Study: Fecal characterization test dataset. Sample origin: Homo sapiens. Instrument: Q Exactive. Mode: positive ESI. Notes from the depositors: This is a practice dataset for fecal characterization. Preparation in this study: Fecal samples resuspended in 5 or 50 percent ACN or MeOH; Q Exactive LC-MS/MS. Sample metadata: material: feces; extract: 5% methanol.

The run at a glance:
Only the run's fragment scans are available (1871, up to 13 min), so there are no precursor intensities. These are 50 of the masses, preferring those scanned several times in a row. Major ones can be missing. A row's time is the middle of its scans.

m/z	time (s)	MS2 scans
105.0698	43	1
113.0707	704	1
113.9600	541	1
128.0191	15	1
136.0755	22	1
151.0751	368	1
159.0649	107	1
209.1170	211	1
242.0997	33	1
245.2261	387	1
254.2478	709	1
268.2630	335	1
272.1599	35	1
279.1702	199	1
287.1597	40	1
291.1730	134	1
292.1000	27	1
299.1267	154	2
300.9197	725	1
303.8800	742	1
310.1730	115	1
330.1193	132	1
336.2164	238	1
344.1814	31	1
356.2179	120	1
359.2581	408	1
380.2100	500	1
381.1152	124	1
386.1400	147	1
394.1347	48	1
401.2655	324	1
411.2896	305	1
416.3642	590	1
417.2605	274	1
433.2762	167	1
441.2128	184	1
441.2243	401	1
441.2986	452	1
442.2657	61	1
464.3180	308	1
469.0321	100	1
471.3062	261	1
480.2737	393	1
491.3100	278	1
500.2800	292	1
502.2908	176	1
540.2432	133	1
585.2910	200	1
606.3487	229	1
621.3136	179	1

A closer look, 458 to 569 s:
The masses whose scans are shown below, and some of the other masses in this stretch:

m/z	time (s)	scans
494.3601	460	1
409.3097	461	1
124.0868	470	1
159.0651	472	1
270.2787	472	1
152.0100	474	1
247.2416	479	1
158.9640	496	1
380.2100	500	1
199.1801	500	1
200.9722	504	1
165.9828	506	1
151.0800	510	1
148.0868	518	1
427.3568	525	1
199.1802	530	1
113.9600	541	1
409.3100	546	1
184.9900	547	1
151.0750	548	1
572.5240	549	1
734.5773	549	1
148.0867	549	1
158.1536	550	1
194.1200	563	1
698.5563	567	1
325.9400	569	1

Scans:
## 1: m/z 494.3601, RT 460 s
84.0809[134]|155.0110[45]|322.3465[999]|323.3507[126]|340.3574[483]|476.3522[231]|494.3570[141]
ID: Likely the lipid LPE O-20:1 (C25H52NO6P, [M+H]+). Estimated probability 0.88.
Fragment ions:
494.3570: C25H53NO6P+ precursor
340.3574: C22H46NO+ (C3H7O5P lost)
322.3465: C22H44N+ (C3H9O6P lost)
155.0110: C3H8O5P+
84.0809: C5H10N+

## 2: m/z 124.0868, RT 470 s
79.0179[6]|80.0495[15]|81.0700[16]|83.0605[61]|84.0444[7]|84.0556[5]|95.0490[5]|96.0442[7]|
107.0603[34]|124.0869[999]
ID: Composition C6H10N3+; not identified further. Estimated probability 1.00.
Fragment ions:
124.0869: C6H10N3+ precursor
107.0603: C6H7N2+ (NH3 lost)
84.0556: C3H6N3+ (C3H4 lost)
83.0605: C4H7N2+ (C2H3N lost)
80.0495: C5H6N+ (CH4N2 lost)

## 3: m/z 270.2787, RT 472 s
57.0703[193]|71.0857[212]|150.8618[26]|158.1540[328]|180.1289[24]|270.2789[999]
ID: Likely formula C17H35NO ([M+H]+, ion C17H36NO+). Estimated probability 0.97.
Chance of each structure for C17H35NO [M+H]+:
N,N-bis(2-ethylhexyl)formamide, CCCCC(CC)CN(C=O)CC(CC)CCCC 28%
N,N-dioctylformamide, CCCCCCCCN(C=O)CCCCCCCC 6%
N-octylnonanamide, CCCCCCCCNC(=O)CCCCCCCC 4%
something else 62%
Fragment ions:
270.2789: C17H36NO+ precursor
158.1540: C9H20NO+ (C8H16 lost)
71.0857: C5H11+ (C12H25NO lost)
57.0703: C4H9+

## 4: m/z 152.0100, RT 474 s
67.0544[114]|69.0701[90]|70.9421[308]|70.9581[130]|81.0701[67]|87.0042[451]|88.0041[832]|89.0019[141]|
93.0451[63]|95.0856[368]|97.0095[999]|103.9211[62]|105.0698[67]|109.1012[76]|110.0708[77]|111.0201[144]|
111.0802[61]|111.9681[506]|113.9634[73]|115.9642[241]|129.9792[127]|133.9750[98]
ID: No confident formula. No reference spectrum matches.

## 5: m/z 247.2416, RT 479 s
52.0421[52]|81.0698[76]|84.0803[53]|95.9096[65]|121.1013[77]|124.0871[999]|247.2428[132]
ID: Composition C18H31+; not identified further. This scan alone may not settle the call. Some main peaks are unassigned, so the spectrum may be mixed.

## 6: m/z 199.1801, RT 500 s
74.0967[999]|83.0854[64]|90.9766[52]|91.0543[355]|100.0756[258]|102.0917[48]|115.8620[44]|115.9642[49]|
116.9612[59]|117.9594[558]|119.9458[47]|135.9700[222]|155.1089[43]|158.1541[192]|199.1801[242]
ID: Likely formula C11H22N2O ([M+H]+, ion C11H23N2O+). Estimated probability 0.95. Class: Organic carbonic acids and derivatives.
Chance of each structure for C11H22N2O [M+H]+:
3-cyclohexyl-1,1-diethylurea, CCN(CC)C(=O)NC1CCCCC1 38%
something else 62%
Fragment ions:
199.1801: C11H23N2O+ precursor
158.1541: C9H20NO+ (C2H3N lost)
102.0917: C5H12NO+ (C6H11N lost)
100.0756: C5H10NO+ (C6H13N lost)
91.0543: C7H7+
83.0854: C6H11+ (C5H12N2O lost)
74.0967: C4H12N+ (C7H11NO lost)

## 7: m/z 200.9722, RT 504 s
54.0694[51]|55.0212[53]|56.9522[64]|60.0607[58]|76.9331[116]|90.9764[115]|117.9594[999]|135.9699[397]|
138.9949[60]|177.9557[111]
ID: Reads as inorganic or metal-containing ion. Estimated probability 0.80.

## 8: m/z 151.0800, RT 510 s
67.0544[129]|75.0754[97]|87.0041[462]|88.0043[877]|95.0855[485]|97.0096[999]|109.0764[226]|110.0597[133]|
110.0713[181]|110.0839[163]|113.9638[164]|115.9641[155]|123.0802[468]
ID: No confident formula. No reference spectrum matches.

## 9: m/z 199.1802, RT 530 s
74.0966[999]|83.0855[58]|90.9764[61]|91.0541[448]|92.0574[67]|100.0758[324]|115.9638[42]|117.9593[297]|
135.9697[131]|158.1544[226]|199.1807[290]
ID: Likely formula C11H22N2O ([M+H]+, ion C11H23N2O+). Estimated probability 0.95.
Chance of each structure for C11H22N2O [M+H]+:
3-cyclohexyl-1,1-diethylurea, CCN(CC)C(=O)NC1CCCCC1 38%
something else 62%
Fragment ions:
199.1807: C11H23N2O+ precursor
158.1544: C9H20NO+ (C2H3N lost)
100.0758: C5H10NO+ (C6H13N lost)
91.0541: C7H7+
83.0855: C6H11+ (C5H12N2O lost)
74.0966: C4H12N+ (C7H11NO lost)

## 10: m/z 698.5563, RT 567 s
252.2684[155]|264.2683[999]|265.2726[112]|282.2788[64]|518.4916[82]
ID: Fragments are those of a hexosylceramide. Mass fits HexCer 18:1;O2/16:1, C40H75NO8, as [M+H]+. Double-bond positions are not determined.
Fragment ions:
518.4916: C34H64NO2+ (C6H12O6 lost)
282.2788: C18H36NO+
264.2683: C18H34N+
252.2684: C17H34N+

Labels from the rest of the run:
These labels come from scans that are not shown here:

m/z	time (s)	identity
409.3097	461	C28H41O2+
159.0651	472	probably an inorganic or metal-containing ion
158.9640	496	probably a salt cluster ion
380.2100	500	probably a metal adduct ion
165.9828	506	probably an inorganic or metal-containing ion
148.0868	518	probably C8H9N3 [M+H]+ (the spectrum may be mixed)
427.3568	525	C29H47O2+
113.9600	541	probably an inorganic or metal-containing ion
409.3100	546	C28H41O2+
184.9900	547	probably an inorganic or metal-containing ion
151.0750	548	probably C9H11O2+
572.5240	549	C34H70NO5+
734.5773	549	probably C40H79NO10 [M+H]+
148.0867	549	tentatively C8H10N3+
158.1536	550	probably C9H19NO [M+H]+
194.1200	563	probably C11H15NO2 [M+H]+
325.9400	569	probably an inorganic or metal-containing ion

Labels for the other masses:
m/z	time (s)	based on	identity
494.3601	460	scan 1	likely LPE O-20:1, C25H52NO6P [M+H]+
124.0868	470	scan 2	C6H10N3+
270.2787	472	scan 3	probably C17H35NO [M+H]+
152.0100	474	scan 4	unlabelled
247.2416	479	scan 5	probably C18H31+ (the spectrum may be mixed)
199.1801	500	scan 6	probably C11H22N2O [M+H]+
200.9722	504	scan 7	probably an inorganic or metal-containing ion
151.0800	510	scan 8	unlabelled
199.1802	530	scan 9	probably C11H22N2O [M+H]+
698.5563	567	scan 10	HexCer 18:1;O2/16:1, C40H75NO8 [M+H]+